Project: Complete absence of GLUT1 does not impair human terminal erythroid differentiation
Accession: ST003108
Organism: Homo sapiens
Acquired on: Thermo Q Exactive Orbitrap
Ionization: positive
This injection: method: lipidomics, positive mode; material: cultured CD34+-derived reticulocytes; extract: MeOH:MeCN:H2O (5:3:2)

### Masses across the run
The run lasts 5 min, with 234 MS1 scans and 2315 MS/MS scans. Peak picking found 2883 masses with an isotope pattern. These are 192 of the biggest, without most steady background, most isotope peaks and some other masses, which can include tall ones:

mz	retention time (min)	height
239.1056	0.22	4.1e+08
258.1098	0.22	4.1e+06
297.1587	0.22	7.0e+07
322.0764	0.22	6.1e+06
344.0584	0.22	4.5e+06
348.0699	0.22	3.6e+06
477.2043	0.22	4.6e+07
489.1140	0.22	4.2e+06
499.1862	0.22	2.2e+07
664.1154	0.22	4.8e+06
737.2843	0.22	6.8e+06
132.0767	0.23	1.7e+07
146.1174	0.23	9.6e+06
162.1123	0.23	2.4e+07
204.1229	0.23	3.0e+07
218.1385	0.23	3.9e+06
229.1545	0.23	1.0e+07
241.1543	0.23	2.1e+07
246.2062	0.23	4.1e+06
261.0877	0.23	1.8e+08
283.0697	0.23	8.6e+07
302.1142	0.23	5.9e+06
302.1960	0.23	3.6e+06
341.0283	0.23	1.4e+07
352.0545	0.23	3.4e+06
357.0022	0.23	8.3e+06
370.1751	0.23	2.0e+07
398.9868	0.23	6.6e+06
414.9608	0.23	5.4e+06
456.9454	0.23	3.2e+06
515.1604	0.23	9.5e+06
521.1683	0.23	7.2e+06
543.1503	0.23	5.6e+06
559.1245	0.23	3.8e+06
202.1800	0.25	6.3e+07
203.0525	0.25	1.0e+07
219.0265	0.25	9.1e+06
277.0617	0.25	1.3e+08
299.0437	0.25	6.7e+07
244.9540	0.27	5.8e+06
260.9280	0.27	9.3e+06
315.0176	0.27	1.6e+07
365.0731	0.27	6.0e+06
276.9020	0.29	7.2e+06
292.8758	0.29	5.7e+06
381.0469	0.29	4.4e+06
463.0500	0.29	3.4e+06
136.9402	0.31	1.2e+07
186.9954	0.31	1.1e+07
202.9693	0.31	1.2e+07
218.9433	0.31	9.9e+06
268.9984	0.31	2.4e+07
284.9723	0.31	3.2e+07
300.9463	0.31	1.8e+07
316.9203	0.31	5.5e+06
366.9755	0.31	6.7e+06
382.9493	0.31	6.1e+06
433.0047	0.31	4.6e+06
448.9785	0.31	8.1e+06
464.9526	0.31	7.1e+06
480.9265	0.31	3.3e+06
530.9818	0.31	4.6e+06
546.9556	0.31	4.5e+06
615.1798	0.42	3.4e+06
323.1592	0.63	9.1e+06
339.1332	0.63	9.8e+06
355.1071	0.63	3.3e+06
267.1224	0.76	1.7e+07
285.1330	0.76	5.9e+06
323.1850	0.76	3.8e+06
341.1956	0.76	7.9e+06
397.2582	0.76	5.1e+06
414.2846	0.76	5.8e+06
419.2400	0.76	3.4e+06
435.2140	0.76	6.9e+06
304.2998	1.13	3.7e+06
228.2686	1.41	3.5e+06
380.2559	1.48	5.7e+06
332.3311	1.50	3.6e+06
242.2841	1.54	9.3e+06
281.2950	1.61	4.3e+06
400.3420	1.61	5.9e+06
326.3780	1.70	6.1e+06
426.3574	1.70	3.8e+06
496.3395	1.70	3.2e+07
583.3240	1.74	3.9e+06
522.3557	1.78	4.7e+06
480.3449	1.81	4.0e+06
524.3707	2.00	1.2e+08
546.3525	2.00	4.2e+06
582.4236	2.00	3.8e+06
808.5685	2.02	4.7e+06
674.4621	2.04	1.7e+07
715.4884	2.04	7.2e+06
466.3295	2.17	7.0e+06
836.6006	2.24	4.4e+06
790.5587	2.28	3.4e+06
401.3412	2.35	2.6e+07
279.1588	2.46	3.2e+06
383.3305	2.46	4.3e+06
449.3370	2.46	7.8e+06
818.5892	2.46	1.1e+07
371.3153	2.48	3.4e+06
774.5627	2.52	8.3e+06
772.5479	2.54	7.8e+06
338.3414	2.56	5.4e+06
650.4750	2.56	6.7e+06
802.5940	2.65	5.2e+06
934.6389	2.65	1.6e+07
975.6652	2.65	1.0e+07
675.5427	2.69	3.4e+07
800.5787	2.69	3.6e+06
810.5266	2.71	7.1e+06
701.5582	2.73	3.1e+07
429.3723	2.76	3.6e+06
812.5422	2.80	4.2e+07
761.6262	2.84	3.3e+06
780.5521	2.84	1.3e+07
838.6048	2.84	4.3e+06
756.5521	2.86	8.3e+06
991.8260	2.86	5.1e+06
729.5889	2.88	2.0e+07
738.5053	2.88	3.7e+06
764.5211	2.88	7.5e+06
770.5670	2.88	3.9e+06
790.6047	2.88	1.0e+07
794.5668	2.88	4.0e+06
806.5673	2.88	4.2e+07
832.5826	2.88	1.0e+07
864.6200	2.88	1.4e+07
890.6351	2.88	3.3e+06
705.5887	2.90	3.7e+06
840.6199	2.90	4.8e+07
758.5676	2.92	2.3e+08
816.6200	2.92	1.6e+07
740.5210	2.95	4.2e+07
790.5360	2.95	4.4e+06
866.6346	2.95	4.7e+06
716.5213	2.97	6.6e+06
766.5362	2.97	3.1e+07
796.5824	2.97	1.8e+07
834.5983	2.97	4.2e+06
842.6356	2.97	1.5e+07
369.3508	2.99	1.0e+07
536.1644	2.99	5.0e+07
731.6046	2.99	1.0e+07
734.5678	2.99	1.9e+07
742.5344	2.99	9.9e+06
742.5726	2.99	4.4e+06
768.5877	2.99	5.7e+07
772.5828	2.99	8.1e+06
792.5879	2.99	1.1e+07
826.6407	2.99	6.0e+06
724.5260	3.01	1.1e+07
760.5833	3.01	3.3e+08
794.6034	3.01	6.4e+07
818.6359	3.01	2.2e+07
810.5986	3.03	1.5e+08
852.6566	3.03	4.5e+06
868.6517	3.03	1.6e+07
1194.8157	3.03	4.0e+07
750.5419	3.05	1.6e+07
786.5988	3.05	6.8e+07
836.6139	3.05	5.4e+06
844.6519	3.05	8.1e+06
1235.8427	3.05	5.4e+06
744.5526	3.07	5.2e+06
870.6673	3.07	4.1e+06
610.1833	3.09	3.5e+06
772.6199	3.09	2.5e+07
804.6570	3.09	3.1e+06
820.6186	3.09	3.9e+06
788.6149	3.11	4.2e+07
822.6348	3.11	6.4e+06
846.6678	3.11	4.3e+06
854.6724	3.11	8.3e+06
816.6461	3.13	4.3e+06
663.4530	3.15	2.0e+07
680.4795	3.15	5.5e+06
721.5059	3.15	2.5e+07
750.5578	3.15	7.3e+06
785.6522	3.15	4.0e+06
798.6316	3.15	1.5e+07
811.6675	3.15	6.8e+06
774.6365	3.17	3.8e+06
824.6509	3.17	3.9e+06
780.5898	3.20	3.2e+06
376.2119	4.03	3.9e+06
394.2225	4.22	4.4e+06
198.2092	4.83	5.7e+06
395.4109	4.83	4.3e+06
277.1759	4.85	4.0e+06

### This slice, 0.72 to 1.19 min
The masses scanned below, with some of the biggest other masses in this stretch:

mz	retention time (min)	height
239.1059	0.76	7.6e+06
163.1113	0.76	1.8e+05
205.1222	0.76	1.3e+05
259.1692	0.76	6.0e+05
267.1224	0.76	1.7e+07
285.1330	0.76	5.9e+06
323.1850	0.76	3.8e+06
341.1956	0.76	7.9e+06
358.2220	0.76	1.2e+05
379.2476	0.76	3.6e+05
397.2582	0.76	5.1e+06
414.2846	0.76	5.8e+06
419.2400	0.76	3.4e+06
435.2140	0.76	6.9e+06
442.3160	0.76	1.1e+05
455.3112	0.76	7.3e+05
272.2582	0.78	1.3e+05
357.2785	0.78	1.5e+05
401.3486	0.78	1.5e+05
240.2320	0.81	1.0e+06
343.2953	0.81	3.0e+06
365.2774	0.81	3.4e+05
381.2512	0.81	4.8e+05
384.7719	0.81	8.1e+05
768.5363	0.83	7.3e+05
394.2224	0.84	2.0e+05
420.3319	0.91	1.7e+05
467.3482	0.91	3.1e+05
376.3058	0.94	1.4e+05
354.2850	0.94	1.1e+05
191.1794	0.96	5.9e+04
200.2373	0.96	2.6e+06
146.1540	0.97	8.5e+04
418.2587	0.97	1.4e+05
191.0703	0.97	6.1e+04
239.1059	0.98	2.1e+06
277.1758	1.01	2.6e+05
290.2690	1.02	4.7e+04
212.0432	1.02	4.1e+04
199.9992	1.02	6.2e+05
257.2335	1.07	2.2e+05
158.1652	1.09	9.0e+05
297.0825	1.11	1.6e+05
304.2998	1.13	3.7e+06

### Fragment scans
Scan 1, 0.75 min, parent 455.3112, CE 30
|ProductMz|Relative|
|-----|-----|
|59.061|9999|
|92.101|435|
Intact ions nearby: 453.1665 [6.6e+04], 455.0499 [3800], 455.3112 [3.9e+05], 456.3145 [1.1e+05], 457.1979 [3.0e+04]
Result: Ion formula C24H43N2O6+; adduct and structure open. This ion alone may not settle the call. Confidence 0.97.
Peak assignments: 59.061 C2H7N2+

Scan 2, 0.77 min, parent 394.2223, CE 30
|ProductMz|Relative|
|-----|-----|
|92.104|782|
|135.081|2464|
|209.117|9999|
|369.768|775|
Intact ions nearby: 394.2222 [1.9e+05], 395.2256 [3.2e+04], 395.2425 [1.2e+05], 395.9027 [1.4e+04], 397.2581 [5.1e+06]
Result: C21H28O6, seen as [M+NH4]+; assigned to Bisphenol A bis(2,3-dihydroxypropyl) ether, CC(C)(c1ccc(OCC(O)CO)cc1)c1ccc(OCC(O)CO)cc1. Confidence 0.93.
Peak assignments: 135.081 C9H11O+; 209.117 C12H17O3+ (*C(C)(C)c1ccc(OCC(O)CO)cc1)
Chance of each structure for C21H28O6 [M+NH4]+: 93% Bisphenol A bis(2,3-dihydroxypropyl) ether, CC(C)(c1ccc(OCC(O)CO)cc1)c1ccc(OCC(O)CO)cc1; 7% other

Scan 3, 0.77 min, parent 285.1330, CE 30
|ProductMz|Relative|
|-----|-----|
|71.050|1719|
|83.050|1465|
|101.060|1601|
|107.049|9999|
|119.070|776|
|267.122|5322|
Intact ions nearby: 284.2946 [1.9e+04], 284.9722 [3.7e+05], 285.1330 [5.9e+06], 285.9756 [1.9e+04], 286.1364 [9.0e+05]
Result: Likely formula C14H20O6 ([M+H]+, ion C14H21O6+). Confidence 1.00. Class: Fatty Acyls.
Peak assignments: 71.050 C4H7O+; 83.050 C5H7O+; 101.060 C5H9O2+; 107.049 C7H7O+; 119.070 C5H11O3+
Chance of each structure for C14H20O6 [M+H]+: 18% O=C(CCc1ccc(O)cc1)OCC(CO)(CO)CO (in silico); 82% other

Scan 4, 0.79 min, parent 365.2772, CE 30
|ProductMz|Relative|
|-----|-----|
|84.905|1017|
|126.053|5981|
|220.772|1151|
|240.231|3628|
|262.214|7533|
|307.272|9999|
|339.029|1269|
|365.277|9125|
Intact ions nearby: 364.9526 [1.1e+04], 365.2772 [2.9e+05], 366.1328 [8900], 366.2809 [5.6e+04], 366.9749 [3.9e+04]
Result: [M+Na]+ of C19H38N2O3: Lauramidopropyl betaine, CCCCCCCCCCCC(=O)NCCC[N+](C)(C)CC(=O)[O-], or an isomer much like it. Confidence 0.93.
Peak assignments: 126.053 C4H9NNaO2+; 262.214 C15H29NNaO+; 307.272 C17H36N2NaO+; 365.277 C19H38N2NaO3+ precursor

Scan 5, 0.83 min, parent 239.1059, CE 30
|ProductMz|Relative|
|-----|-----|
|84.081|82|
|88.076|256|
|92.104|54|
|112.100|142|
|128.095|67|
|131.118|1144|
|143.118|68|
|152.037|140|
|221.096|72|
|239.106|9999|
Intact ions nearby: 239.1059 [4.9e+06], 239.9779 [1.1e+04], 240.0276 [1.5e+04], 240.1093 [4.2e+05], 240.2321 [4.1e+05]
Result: [M+H]+ of C8H18N2O4S. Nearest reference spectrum 4-(2-Hydroxyethyl)-1-piperazineethanesulfonic acid, O=S(=O)([O-])CCN1CC[NH+](CCO)CC1; the fit is partial, so an isomer is as likely.
Peak assignments: 84.081 C5H10N+; 88.076 C4H10NO+; 131.118 C6H15N2O+; 143.118 C7H15N2O+; 152.037 C4H10NO3S+; 221.096 C8H17N2O3S+; 239.106 C8H19N2O4S+ precursor

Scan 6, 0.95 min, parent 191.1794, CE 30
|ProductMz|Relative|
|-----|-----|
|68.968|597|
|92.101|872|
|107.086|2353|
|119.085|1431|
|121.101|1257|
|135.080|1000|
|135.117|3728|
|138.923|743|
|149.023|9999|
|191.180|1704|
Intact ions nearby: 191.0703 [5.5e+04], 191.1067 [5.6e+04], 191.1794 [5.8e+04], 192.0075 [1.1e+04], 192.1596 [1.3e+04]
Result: Tentative composition C14H23+. This spectrum alone may not be enough to confirm it. The spectrum may be mixed.

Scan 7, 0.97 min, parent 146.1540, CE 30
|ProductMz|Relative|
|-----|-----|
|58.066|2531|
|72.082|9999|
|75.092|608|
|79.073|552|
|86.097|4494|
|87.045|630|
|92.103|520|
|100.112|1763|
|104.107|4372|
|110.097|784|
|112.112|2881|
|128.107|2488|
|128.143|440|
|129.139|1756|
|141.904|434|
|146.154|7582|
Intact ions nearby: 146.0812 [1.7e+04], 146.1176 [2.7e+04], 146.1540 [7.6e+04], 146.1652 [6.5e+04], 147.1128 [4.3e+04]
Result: Likely formula C8H19NO ([M+H]+, ion C8H20NO+). Confidence 0.86. The spectrum may be mixed.
Peak assignments: 58.066 C3H8N+; 72.082 C4H10N+; 86.097 C5H12N+; 100.112 C6H14N+; 104.107 C5H14NO+; 112.112 C7H14N+; 128.143 C8H18N+; 146.154 C8H20NO+ precursor

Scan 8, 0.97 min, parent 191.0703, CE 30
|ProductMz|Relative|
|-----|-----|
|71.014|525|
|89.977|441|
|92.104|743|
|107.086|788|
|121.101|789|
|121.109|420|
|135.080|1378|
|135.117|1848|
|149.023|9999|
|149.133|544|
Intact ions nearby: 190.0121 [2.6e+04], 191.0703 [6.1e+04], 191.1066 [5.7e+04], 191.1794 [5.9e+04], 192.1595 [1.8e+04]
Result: Ion formula C11H11O3+; adduct and structure open. Confidence 0.96.
Peak assignments: 71.014 C3H3O2+; 107.086 C8H11+; 135.080 C9H11O+; 149.023 C8H5O3+
Chance of each structure for C11H12O4 [M+H-H2O]+: 11% 2-propoxycarbonylbenzoic acid, CCCOC(=O)c1ccccc1C(=O)O; 89% other

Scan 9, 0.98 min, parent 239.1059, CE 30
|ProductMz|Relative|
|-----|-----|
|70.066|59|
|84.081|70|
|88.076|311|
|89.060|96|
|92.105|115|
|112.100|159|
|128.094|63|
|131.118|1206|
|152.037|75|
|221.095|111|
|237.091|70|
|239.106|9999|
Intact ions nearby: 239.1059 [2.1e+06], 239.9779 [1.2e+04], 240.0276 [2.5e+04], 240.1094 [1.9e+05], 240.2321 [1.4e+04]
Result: Level 3: C8H18N2O4S | [M+H]+ | 4-(2-Hydroxyethyl)-1-piperazineethanesulfonic acid or isomer | O=S(=O)([O-])CCN1CC[NH+](CCO)CC1.
Peak assignments: 70.066 C4H8N+; 84.081 C5H10N+; 88.076 C4H10NO+; 131.118 C6H15N2O+; 152.037 C4H10NO3S+; 221.095 C8H17N2O3S+; 239.106 C8H19N2O4S+ precursor

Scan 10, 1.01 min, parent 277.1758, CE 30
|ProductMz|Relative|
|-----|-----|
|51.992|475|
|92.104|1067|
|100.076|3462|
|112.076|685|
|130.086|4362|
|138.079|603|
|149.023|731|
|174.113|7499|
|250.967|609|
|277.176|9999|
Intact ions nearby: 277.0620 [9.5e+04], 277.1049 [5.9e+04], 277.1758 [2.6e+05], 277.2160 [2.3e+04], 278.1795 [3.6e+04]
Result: Tentative composition C12H25N2O5+. Confidence 0.81.
Peak assignments: 100.076 C5H10NO+; 112.076 C6H10NO+; 130.086 C6H12NO2+; 174.113 C8H16NO3+; 277.176 C12H25N2O5+ precursor

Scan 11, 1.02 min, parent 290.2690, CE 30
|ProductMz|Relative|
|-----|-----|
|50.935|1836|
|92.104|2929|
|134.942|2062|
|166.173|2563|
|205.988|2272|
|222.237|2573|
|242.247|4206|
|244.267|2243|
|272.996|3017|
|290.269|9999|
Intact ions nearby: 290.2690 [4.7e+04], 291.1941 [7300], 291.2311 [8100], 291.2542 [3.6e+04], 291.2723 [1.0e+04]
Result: Tentative composition C16H36NO3+. Much of the strong signal is not assigned to this ion.

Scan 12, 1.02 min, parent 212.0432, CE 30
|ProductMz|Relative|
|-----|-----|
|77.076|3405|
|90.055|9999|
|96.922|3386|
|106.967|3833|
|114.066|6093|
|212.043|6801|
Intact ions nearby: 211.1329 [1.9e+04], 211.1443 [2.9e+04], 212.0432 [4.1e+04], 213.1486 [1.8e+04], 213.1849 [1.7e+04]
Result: C4H10N3O5P, seen as [M+H]+; assigned to Phosphocreatine, CN(CC(=O)O)C(=N)NP(=O)(O)O. Confidence 0.90.
Peak assignments: 90.055 C3H8NO2+; 114.066 C4H8N3O+; 212.043 C4H11N3O5P+ precursor
Chance of each structure for C4H10N3O5P [M+H]+: 90% Phosphocreatine, CN(CC(=O)O)C(=N)NP(=O)(O)O; 10% other

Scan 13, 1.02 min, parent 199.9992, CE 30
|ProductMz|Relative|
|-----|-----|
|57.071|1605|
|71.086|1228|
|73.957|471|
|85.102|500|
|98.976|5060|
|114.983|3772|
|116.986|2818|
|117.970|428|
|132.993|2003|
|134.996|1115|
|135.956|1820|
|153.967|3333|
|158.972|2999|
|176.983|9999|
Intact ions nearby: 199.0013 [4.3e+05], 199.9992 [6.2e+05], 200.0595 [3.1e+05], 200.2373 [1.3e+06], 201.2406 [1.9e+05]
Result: Likely inorganic or metal-containing ion. Confidence 0.80. The spectrum may be mixed.

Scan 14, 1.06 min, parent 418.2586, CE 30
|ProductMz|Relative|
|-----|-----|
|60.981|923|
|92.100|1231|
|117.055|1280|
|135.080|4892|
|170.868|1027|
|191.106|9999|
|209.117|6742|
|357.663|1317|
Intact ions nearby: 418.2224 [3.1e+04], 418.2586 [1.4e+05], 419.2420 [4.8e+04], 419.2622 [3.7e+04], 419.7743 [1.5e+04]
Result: Likely formula C24H32O5 ([M+NH4]+, ion C24H36NO5+). Confidence 0.97. Class: Benzene and substituted derivatives.
Peak assignments: 117.055 C5H9O3+; 135.080 C9H11O+; 191.106 C12H15O2+; 209.117 C12H17O3+
Chance of each structure for C24H32O5 [M+NH4]+: 27% CCCOCC(O)COc1ccc(C(C)(C)c2ccc(OCC3CO3)cc2)cc1; 16% CC(C)OCC(O)COc1ccc(C(C)(C)c2ccc(OCC3CO3)cc2)cc1 (in silico); 57% other

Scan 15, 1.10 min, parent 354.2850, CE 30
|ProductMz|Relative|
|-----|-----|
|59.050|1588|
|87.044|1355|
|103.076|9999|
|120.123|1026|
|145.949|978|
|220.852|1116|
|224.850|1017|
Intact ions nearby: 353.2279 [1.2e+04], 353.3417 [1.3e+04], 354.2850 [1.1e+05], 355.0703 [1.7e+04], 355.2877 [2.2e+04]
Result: Likely formula C17H36O6 ([M+NH4]+, ion C17H40NO6+). Confidence 0.90.
Peak assignments: 59.050 C3H7O+; 87.044 C4H7O2+; 103.076 C5H11O2+
Chance of each structure for C17H36O6 [M+NH4]+: 26% CCCCOCCOCCOCOCCOCCOCCCC; 74% other

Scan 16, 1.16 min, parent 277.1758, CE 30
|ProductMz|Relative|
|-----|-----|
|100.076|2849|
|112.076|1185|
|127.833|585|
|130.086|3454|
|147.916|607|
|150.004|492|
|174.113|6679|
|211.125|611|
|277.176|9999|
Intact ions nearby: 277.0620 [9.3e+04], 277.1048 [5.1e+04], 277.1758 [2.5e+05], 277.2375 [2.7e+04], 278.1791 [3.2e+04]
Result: Tentative composition C12H25N2O5+. Confidence 0.81.
Peak assignments: 100.076 C5H10NO+; 112.076 C6H10NO+; 130.086 C6H12NO2+; 174.113 C8H16NO3+; 277.176 C12H25N2O5+ precursor

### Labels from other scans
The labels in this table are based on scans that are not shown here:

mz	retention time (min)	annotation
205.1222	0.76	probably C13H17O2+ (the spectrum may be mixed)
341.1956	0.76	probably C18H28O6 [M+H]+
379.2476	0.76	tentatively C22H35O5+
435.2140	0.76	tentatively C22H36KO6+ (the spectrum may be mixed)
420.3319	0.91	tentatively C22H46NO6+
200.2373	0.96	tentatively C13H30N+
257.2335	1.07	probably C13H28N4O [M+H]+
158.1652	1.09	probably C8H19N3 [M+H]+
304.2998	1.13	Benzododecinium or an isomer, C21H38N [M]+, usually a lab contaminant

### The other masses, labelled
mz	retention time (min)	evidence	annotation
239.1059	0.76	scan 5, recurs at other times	tentatively 4-(2-Hydroxyethyl)-1-piperazineethanesulfonic acid or an isomer, C8H18N2O4S [M+H]+, usually a lab contaminant (perhaps background, or a peak's tail)
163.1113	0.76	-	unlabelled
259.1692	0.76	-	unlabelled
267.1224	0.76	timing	probably [M+H-H2O]+ of the molecule that gives 285.1330 (C14H20O6)
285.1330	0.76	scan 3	probably C14H20O6 [M+H]+
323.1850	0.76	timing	probably [M+H-H2O]+ of the molecule that gives 341.1956 (C18H28O6)
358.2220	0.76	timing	probably [M+NH4]+ of the molecule that gives 341.1956 (C18H28O6)
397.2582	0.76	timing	probably [M+H]+ of the molecule that gives 435.2140 (tentatively C22H36O6)
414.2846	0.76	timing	probably [M+NH4]+ of the molecule that gives 435.2140 (tentatively C22H36O6)
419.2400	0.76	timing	probably [M+Na]+ of the molecule that gives 435.2140 (tentatively C22H36O6)
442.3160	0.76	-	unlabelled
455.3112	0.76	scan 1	probably C24H43N2O6+
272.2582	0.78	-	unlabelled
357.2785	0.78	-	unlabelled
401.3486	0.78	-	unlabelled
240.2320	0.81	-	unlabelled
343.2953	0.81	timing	probably [M+H]+ of the molecule that gives 365.2774 (Lauramidopropyl betaine or an isomer), usually a lab contaminant
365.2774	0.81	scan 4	Lauramidopropyl betaine or an isomer, C19H38N2O3 [M+Na]+, usually a lab contaminant
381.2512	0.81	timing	probably [M+K]+ of the molecule that gives 365.2774 (Lauramidopropyl betaine or an isomer), usually a lab contaminant
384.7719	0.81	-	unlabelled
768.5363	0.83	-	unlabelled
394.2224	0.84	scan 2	Bisphenol A bis(2,3-dihydroxypropyl) ether, C21H28O6 [M+NH4]+, usually a lab contaminant
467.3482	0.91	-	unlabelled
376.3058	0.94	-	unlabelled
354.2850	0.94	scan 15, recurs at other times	probably C17H36O6 [M+NH4]+ (perhaps background, or a peak's tail)
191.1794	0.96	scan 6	tentatively C14H23+ (the spectrum may be mixed)
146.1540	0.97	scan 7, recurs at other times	probably C8H19NO [M+H]+ (the spectrum may be mixed) (perhaps background, or a peak's tail)
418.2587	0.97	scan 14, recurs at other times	probably C24H32O5 [M+NH4]+ (perhaps background, or a peak's tail)
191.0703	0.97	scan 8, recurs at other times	C11H11O3+ (perhaps background, or a peak's tail)
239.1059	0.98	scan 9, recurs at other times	tentatively 4-(2-Hydroxyethyl)-1-piperazineethanesulfonic acid or an isomer, C8H18N2O4S [M+H]+, usually a lab contaminant (perhaps background, or a peak's tail)
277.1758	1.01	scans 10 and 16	tentatively C12H25N2O5+
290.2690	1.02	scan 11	tentatively C16H36NO3+ (the spectrum may be mixed)
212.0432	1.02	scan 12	Phosphocreatine, C4H10N3O5P [M+H]+
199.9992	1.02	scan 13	probably an inorganic or metal-containing ion
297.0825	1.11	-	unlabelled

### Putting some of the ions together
- At 0.76 min, 2 masses probably come from one molecule, C14H20O6: 285.1330 [M+H]+ and 267.1224 [M+H-H2O]+.
- At 0.76 min, 3 masses probably come from one molecule, C18H28O6: 341.1956 [M+H]+, 358.2220 [M+NH4]+ and 323.1850 [M+H-H2O]+.
- At 0.76 min, 4 masses probably come from one molecule, C22H36O6: 435.2140 [M+K]+, 397.2582 [M+H]+, 419.2400 [M+Na]+ and 414.2846 [M+NH4]+.
- At 0.81 min, 3 masses probably come from one molecule, Lauramidopropyl betaine or an isomer (C19H38N2O3), usually a lab contaminant: 365.2774 [M+Na]+, 343.2953 [M+H]+ and 381.2512 [M+K]+.